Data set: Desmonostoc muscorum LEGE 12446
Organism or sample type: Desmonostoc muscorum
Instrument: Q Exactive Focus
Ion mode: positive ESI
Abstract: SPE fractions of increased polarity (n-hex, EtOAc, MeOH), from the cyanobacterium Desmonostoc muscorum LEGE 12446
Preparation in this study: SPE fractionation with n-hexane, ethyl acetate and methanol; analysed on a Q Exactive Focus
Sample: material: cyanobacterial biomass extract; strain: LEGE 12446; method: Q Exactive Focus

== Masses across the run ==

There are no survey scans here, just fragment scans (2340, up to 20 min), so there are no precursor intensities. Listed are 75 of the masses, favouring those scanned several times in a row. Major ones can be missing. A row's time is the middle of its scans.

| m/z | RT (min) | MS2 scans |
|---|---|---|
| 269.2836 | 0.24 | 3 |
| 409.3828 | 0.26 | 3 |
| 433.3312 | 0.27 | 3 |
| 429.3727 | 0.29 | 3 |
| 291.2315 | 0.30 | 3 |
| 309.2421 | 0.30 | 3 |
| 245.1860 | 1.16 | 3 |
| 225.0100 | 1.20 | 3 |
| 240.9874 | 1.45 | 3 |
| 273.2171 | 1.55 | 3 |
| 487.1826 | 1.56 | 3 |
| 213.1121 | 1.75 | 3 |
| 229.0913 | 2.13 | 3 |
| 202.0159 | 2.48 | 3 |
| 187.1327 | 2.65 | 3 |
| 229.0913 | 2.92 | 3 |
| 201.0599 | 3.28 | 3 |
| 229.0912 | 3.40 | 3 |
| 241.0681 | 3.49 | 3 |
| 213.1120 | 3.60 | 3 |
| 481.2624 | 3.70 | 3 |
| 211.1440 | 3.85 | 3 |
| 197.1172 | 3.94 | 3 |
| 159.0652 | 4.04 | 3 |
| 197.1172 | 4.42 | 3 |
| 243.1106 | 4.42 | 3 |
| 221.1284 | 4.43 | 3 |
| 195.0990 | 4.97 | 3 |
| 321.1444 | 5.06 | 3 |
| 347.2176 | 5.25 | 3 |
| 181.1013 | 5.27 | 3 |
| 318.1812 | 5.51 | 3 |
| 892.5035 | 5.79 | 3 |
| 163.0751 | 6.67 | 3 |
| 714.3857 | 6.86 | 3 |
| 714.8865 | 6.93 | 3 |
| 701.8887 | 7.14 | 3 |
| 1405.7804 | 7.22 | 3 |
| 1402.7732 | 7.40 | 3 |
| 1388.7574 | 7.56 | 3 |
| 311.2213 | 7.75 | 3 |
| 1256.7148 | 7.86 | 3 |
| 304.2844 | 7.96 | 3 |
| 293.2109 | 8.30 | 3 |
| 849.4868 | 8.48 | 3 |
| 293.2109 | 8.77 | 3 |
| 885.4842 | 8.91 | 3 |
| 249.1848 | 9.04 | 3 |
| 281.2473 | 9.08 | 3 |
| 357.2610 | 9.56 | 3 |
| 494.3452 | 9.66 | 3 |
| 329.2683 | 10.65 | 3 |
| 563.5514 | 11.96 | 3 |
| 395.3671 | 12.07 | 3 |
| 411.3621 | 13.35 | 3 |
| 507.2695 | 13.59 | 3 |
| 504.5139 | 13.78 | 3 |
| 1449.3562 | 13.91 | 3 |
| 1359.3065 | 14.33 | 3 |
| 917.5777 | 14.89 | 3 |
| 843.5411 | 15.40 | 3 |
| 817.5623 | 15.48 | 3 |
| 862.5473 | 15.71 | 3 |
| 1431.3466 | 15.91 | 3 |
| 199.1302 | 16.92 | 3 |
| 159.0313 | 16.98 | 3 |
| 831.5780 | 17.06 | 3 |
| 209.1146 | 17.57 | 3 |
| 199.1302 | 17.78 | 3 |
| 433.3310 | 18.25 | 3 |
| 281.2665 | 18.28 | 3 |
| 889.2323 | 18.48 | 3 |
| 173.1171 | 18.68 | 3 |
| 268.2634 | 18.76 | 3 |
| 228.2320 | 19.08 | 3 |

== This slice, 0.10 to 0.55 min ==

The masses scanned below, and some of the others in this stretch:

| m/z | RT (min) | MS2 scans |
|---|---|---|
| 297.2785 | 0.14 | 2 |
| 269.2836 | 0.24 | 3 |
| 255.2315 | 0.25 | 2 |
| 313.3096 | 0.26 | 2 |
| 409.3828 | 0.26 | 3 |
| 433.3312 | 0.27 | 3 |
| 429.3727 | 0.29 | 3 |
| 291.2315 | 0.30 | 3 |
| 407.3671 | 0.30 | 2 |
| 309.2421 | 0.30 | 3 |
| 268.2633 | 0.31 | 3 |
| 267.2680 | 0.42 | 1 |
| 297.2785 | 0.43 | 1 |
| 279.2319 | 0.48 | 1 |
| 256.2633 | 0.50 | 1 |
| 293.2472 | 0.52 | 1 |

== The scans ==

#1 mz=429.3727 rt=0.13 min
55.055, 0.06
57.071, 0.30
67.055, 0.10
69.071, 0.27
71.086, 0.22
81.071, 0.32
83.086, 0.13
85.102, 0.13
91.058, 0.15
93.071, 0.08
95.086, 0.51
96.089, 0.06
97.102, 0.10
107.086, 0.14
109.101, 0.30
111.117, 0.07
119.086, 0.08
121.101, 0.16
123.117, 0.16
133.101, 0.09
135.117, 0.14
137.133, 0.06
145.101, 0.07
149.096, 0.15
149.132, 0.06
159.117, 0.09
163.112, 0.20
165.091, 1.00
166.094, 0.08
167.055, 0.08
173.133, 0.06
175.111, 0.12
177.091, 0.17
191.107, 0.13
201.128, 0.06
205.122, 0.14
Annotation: Tentative composition C29H49O2+. Likely class: Prenol lipids.
Possible structures (probability):
20% Cc1c(C)c2c(c(C)c1O)C=CC(C)(CCCC(C)CCCC(C)CCCC(C)C)O2 as [M+H]+
6% Tocopherylquinone, CC1=C(C)C(=O)C(CCC(C)(O)CCCC(C)CCCC(C)CCCC(C)C)=C(C)C1=O as [M+H-H2O]+
4% Cc1c(C)c2c(c(C)c1O)CCC(C)(CCCC(C)CCCC(C)CCCC(C)(C)O)O2 as [M+H-H2O]+
70% not listed
Assigned peaks:
201.128: C14H17O+
173.133: C13H17+
149.132: C11H17+
149.096: C10H13O+
137.133: C10H17+
135.117: C10H15+
133.101: C10H13+
123.117: C9H15+
121.101: C9H13+
119.086: C9H11+
111.117: C8H15+
109.101: C8H13+
107.086: C8H11+
97.102: C7H13+
95.086: C7H11+
93.071: C7H9+
85.102: C6H13+
83.086: C6H11+
81.071: C6H9+
71.086: C5H11+
69.071: C5H9+
67.055: C5H7+
57.071: C4H9+
55.055: C4H7+

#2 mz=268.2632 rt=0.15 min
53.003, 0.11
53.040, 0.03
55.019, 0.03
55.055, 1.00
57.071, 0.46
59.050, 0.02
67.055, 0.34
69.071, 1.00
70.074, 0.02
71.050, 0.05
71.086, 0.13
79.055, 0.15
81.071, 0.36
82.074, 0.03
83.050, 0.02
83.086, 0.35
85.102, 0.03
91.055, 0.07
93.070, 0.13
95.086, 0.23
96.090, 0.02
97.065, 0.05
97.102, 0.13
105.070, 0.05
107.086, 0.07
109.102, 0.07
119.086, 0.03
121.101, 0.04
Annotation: Tentative composition C17H34NO+. This spectrum alone may not be enough to confirm it.
Assigned peaks:
109.102: C8H13+
107.086: C8H11+
105.070: C8H9+
97.102: C7H13+
97.065: C6H9O+
95.086: C7H11+
93.070: C7H9+
91.055: C7H7+
83.086: C6H11+
81.071: C6H9+
79.055: C6H7+
71.086: C5H11+
71.050: C4H7O+
69.071: C5H9+
67.055: C5H7+
57.071: C4H9+
55.055: C4H7+
53.003: C3HO+

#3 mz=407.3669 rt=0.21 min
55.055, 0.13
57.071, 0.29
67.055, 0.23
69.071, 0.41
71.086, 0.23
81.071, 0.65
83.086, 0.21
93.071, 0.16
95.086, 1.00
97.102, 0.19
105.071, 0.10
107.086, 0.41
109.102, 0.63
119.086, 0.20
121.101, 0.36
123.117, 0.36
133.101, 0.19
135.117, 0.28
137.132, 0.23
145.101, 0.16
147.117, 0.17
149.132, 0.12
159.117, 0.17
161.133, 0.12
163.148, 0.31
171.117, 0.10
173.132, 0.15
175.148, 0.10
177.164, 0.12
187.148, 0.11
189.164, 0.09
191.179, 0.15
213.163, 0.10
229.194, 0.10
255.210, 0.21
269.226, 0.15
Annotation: The ion is C30H47+.
Assigned peaks:
189.164: C14H21+
187.148: C14H19+
175.148: C13H19+
161.133: C12H17+
149.132: C11H17+
145.101: C11H13+
137.132: C10H17+
135.117: C10H15+
133.101: C10H13+
123.117: C9H15+
121.101: C9H13+
119.086: C9H11+
109.102: C8H13+
107.086: C8H11+
105.071: C8H9+
97.102: C7H13+
95.086: C7H11+
93.071: C7H9+
83.086: C6H11+
81.071: C6H9+
71.086: C5H11+
69.071: C5H9+
67.055: C5H7+
57.071: C4H9+
55.055: C4H7+

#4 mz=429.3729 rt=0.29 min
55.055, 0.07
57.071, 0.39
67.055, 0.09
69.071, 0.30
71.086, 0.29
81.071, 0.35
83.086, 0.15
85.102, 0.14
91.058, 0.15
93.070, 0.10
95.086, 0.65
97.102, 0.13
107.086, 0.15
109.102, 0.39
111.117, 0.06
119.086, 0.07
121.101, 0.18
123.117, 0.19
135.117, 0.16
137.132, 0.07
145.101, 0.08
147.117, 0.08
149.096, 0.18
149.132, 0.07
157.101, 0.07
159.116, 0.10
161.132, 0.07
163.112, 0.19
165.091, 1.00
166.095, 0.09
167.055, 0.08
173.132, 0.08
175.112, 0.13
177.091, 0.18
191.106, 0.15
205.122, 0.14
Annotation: Tentative composition C29H49O2+. Likely class: Prenol lipids.
Possible structures (probability):
20% Cc1c(C)c2c(c(C)c1O)C=CC(C)(CCCC(C)CCCC(C)CCCC(C)C)O2 as [M+H]+
6% Tocopherylquinone, CC1=C(C)C(=O)C(CCC(C)(O)CCCC(C)CCCC(C)CCCC(C)C)=C(C)C1=O as [M+H-H2O]+
4% Cc1c(C)c2c(c(C)c1O)CCC(C)(CCCC(C)CCCC(C)CCCC(C)(C)O)O2 as [M+H-H2O]+
70% not listed
Assigned peaks:
161.132: C12H17+
157.101: C12H13+
149.132: C11H17+
145.101: C11H13+
137.132: C10H17+
135.117: C10H15+
123.117: C9H15+
121.101: C9H13+
119.086: C9H11+
111.117: C8H15+
109.102: C8H13+
107.086: C8H11+
97.102: C7H13+
95.086: C7H11+
93.070: C7H9+
85.102: C6H13+
83.086: C6H11+
81.071: C6H9+
71.086: C5H11+
69.071: C5H9+
67.055: C5H7+
57.071: C4H9+
55.055: C4H7+

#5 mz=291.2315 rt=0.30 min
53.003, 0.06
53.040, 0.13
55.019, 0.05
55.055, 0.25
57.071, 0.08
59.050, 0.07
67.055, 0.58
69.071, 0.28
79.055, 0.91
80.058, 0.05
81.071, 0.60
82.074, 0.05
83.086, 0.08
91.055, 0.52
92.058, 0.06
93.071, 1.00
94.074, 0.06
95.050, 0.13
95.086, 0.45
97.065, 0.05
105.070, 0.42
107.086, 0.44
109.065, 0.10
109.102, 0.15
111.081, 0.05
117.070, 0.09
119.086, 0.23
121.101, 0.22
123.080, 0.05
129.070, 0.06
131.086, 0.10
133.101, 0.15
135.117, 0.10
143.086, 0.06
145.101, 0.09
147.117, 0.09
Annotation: The ion is C19H31O2+.
Assigned peaks:
147.117: C11H15+
145.101: C11H13+
143.086: C11H11+
135.117: C10H15+
133.101: C10H13+
131.086: C10H11+
129.070: C10H9+
123.080: C8H11O+
121.101: C9H13+
119.086: C9H11+
117.070: C9H9+
111.081: C7H11O+
109.102: C8H13+
109.065: C7H9O+
107.086: C8H11+
105.070: C8H9+
97.065: C6H9O+
95.086: C7H11+
95.050: C6H7O+
93.071: C7H9+
91.055: C7H7+
83.086: C6H11+
81.071: C6H9+
79.055: C6H7+
69.071: C5H9+
67.055: C5H7+
59.050: C3H7O+
57.071: C4H9+
55.055: C4H7+
55.019: C3H3O+
53.040: C4H5+
53.003: C3HO+

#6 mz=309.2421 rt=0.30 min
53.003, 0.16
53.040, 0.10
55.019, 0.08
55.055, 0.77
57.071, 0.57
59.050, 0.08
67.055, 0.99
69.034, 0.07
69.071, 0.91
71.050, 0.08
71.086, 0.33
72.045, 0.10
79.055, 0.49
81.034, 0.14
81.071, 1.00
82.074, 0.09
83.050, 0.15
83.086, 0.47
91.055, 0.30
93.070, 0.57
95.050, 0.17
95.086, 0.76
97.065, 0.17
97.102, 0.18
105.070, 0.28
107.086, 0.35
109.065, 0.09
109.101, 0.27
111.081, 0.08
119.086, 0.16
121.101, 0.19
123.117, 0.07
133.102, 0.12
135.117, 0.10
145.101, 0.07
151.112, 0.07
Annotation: Tentatively the lipid FA 18:3;O methyl ester (C19H32O3, [M+H]+).
Assigned peaks:
151.112: C10H15O+
145.101: C11H13+
135.117: C10H15+
133.102: C10H13+
123.117: C9H15+
121.101: C9H13+
119.086: C9H11+
111.081: C7H11O+
109.101: C8H13+
109.065: C7H9O+
107.086: C8H11+
105.070: C8H9+
97.102: C7H13+
97.065: C6H9O+
95.086: C7H11+
95.050: C6H7O+
93.070: C7H9+
91.055: C7H7+
83.086: C6H11+
83.050: C5H7O+
81.071: C6H9+
81.034: C5H5O+
79.055: C6H7+
71.086: C5H11+
71.050: C4H7O+
69.071: C5H9+
69.034: C4H5O+
67.055: C5H7+
59.050: C3H7O+
57.071: C4H9+
55.055: C4H7+
55.019: C3H3O+
53.040: C4H5+
53.003: C3HO+

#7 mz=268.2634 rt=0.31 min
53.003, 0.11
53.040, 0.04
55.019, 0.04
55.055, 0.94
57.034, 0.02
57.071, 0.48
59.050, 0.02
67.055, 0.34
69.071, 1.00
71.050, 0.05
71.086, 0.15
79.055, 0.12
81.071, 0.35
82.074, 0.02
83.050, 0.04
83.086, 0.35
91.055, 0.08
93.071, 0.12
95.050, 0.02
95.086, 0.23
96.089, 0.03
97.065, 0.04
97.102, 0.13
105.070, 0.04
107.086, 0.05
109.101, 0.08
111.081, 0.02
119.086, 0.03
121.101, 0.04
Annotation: Tentative composition C17H34NO+. This spectrum alone may not be enough to confirm it.
Assigned peaks:
109.101: C8H13+
107.086: C8H11+
97.102: C7H13+
95.086: C7H11+
93.071: C7H9+
91.055: C7H7+
83.086: C6H11+
81.071: C6H9+
79.055: C6H7+
71.086: C5H11+
71.050: C4H7O+
69.071: C5H9+
67.055: C5H7+
57.071: C4H9+
55.055: C4H7+
53.040: C4H5+
53.003: C3HO+

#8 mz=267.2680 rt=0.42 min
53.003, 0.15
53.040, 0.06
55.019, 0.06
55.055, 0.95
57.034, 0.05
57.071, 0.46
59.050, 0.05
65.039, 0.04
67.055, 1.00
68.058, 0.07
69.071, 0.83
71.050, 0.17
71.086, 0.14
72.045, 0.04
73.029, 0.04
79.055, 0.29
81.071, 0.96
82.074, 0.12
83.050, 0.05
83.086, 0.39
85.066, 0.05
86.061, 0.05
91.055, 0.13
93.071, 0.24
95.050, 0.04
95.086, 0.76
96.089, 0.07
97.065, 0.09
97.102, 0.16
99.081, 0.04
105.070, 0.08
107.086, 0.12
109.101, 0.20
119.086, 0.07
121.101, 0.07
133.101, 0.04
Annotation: The ion is C18H35O+. Likely class: Fatty Acyls.
Assigned peaks:
121.101: C9H13+
109.101: C8H13+
107.086: C8H11+
97.102: C7H13+
97.065: C6H9O+
95.086: C7H11+
93.071: C7H9+
85.066: C5H9O+
83.086: C6H11+
83.050: C5H7O+
81.071: C6H9+
79.055: C6H7+
71.086: C5H11+
71.050: C4H7O+
69.071: C5H9+
67.055: C5H7+
65.039: C5H5+
59.050: C3H7O+
57.071: C4H9+
57.034: C3H5O+
55.055: C4H7+
55.019: C3H3O+
53.040: C4H5+

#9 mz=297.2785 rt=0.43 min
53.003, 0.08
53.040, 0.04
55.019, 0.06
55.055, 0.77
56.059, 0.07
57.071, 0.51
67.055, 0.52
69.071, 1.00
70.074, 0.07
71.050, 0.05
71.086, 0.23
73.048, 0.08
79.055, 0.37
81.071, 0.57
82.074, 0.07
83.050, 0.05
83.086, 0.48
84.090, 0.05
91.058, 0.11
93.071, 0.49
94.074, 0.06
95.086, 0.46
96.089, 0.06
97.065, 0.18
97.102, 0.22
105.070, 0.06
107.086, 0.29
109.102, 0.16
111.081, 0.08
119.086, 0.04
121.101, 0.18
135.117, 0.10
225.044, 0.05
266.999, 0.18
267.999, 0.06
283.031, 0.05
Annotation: C19H37O2+; most likely C19H36O2 as [M+H]+. No structure assigned.
Assigned peaks:
135.117: C10H15+
121.101: C9H13+
119.086: C9H11+
111.081: C7H11O+
109.102: C8H13+
107.086: C8H11+
105.070: C8H9+
97.102: C7H13+
97.065: C6H9O+
95.086: C7H11+
93.071: C7H9+
83.086: C6H11+
83.050: C5H7O+
81.071: C6H9+
79.055: C6H7+
71.086: C5H11+
71.050: C4H7O+
69.071: C5H9+
67.055: C5H7+
57.071: C4H9+
55.055: C4H7+
55.019: C3H3O+
53.040: C4H5+
53.003: C3HO+

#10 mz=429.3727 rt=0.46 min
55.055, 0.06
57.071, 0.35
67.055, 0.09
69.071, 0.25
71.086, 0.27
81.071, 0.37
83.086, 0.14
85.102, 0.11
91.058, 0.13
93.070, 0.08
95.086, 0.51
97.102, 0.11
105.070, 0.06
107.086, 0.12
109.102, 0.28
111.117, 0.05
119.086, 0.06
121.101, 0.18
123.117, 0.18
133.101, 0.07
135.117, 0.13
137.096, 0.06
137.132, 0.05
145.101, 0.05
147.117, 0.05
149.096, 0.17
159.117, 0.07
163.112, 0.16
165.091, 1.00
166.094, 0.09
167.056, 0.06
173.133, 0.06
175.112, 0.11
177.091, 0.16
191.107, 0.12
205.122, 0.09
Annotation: Tentative composition C29H49O2+. Likely class: Prenol lipids.
Possible structures (probability):
20% Cc1c(C)c2c(c(C)c1O)C=CC(C)(CCCC(C)CCCC(C)CCCC(C)C)O2 as [M+H]+
6% Tocopherylquinone, CC1=C(C)C(=O)C(CCC(C)(O)CCCC(C)CCCC(C)CCCC(C)C)=C(C)C1=O as [M+H-H2O]+
4% Cc1c(C)c2c(c(C)c1O)CCC(C)(CCCC(C)CCCC(C)CCCC(C)(C)O)O2 as [M+H-H2O]+
70% not listed
Assigned peaks:
175.112: C12H15O+
173.133: C13H17+
165.091: C10H13O2+
163.112: C11H15O+
159.117: C12H15+
149.096: C10H13O+
147.117: C11H15+
145.101: C11H13+
137.132: C10H17+
137.096: C9H13O+
135.117: C10H15+
133.101: C10H13+
123.117: C9H15+
121.101: C9H13+
119.086: C9H11+
111.117: C8H15+
109.102: C8H13+
107.086: C8H11+
105.070: C8H9+
97.102: C7H13+
95.086: C7H11+
93.070: C7H9+
85.102: C6H13+
83.086: C6H11+
81.071: C6H9+
71.086: C5H11+
69.071: C5H9+
67.055: C5H7+
57.071: C4H9+
55.055: C4H7+

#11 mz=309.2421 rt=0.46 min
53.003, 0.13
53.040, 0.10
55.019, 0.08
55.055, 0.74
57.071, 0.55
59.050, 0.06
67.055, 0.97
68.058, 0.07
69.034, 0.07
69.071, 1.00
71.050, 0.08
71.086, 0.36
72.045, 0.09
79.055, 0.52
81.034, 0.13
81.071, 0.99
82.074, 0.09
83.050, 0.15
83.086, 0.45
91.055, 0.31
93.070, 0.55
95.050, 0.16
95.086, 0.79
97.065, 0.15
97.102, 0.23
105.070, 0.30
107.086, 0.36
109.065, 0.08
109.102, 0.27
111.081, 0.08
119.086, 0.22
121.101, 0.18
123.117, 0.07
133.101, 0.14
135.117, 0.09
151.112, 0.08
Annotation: Tentatively the lipid FA 18:3;O methyl ester (C19H32O3, [M+H]+).
Assigned peaks:
135.117: C10H15+
133.101: C10H13+
123.117: C9H15+
121.101: C9H13+
119.086: C9H11+
111.081: C7H11O+
109.102: C8H13+
109.065: C7H9O+
107.086: C8H11+
105.070: C8H9+
97.102: C7H13+
97.065: C6H9O+
95.086: C7H11+
95.050: C6H7O+
93.070: C7H9+
91.055: C7H7+
83.086: C6H11+
83.050: C5H7O+
81.071: C6H9+
81.034: C5H5O+
79.055: C6H7+
71.086: C5H11+
71.050: C4H7O+
69.071: C5H9+
69.034: C4H5O+
67.055: C5H7+
59.050: C3H7O+
57.071: C4H9+
55.055: C4H7+
55.019: C3H3O+
53.040: C4H5+
53.003: C3HO+

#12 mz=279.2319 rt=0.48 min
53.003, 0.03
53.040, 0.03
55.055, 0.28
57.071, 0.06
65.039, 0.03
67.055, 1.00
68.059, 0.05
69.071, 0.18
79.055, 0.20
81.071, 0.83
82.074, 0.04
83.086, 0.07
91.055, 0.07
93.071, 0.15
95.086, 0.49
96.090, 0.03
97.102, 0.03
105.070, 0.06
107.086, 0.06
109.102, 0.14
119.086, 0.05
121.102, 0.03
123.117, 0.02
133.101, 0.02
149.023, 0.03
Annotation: C18H31O2+; most likely C18H30O2 as [M+H]+. No structure assigned.
Assigned peaks:
119.086: C9H11+
109.102: C8H13+
107.086: C8H11+
105.070: C8H9+
95.086: C7H11+
93.071: C7H9+
91.055: C7H7+
83.086: C6H11+
81.071: C6H9+
79.055: C6H7+
69.071: C5H9+
67.055: C5H7+
57.071: C4H9+
55.055: C4H7+

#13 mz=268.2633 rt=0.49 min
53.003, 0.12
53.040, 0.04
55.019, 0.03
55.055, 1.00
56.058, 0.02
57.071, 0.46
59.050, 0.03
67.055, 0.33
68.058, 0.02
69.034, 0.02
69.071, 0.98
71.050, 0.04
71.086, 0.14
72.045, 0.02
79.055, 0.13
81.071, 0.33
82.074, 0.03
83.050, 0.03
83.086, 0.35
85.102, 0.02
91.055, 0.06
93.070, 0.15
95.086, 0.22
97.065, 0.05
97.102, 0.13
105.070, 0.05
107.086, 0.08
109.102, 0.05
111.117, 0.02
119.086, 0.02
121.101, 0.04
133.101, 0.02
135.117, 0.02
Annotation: Tentative composition C17H34NO+. This spectrum alone may not be enough to confirm it.
Assigned peaks:
109.102: C8H13+
107.086: C8H11+
105.070: C8H9+
97.102: C7H13+
97.065: C6H9O+
95.086: C7H11+
93.070: C7H9+
91.055: C7H7+
83.086: C6H11+
81.071: C6H9+
79.055: C6H7+
71.086: C5H11+
71.050: C4H7O+
69.071: C5H9+
67.055: C5H7+
57.071: C4H9+
55.055: C4H7+
53.040: C4H5+
53.003: C3HO+

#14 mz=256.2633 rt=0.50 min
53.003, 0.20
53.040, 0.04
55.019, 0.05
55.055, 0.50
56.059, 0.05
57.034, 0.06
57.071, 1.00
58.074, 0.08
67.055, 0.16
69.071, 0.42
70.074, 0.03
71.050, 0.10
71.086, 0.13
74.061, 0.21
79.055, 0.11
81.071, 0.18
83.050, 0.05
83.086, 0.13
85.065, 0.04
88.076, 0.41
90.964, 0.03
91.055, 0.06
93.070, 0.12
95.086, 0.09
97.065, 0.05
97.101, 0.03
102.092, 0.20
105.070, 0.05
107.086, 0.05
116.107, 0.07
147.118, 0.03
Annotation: Tentatively Palmitamide, CCCCCCCCCCCCCCCC(N)=O or a related isomer (C16H33NO, [M+H]+).
Possible structures for C16H33NO [M+H]+ (probability):
28% Palmitamide, CCCCCCCCCCCCCCCC(N)=O
72% not listed
Assigned peaks:
116.107: C6H14NO+
107.086: C8H11+
102.092: C5H12NO+
97.065: C6H9O+
95.086: C7H11+
93.070: C7H9+
88.076: C4H10NO+
83.086: C6H11+
83.050: C5H7O+
81.071: C6H9+
79.055: C6H7+
74.061: C3H8NO+
71.086: C5H11+
71.050: C4H7O+
69.071: C5H9+
67.055: C5H7+
57.071: C4H9+
57.034: C3H5O+
55.055: C4H7+
55.019: C3H3O+

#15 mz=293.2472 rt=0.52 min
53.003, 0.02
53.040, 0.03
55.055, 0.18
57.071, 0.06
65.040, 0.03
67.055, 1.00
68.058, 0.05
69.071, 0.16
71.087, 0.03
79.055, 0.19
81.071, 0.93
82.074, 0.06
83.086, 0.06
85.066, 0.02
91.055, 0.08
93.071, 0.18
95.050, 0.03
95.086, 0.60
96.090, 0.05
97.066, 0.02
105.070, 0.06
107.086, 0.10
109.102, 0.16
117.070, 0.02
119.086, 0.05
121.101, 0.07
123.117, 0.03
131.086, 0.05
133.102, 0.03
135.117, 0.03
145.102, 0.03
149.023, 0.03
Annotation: Tentatively the lipid FA 18:3 methyl ester (C19H32O2, [M+H]+).
Assigned peaks:
131.086: C10H11+
121.101: C9H13+
119.086: C9H11+
109.102: C8H13+
107.086: C8H11+
105.070: C8H9+
95.086: C7H11+
93.071: C7H9+
91.055: C7H7+
83.086: C6H11+
81.071: C6H9+
79.055: C6H7+
69.071: C5H9+
67.055: C5H7+
57.071: C4H9+
55.055: C4H7+

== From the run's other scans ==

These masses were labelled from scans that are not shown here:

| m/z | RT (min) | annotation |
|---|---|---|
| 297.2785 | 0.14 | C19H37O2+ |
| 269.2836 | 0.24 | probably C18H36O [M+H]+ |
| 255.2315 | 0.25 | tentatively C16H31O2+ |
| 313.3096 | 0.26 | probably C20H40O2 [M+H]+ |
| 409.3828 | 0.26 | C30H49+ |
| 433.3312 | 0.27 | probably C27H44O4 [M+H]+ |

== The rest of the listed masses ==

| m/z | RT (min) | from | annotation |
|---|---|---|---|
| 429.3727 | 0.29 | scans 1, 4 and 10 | tentatively C29H49O2+ |
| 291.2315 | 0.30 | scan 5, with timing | probably [M+H-H2O]+ of the molecule that gives 309.2421 (tentatively FA 18:3;O methyl ester) |
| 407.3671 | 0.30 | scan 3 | C30H47+ |
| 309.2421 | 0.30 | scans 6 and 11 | tentatively FA 18:3;O methyl ester, C19H32O3 [M+H]+ |
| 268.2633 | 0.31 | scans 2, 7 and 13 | tentatively C17H34NO+ |
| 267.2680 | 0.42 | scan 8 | C18H35O+ |
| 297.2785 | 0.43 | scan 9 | probably C19H36O2 [M+H]+ |
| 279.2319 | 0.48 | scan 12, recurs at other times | probably C18H30O2 [M+H]+ (perhaps background, or a peak's tail) |
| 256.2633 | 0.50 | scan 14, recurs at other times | tentatively Palmitamide or an isomer, C16H33NO [M+H]+, usually a lab contaminant (perhaps background, or a peak's tail) |
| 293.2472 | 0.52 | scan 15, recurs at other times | tentatively FA 18:3 methyl ester, C19H32O2 [M+H]+ (perhaps background, or a peak's tail) |

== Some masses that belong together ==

- At 0.30 min, 2 masses probably come from one molecule, tentatively FA 18:3;O methyl ester (C19H32O3): 309.2421 [M+H]+ and 291.2315 [M+H-H2O]+.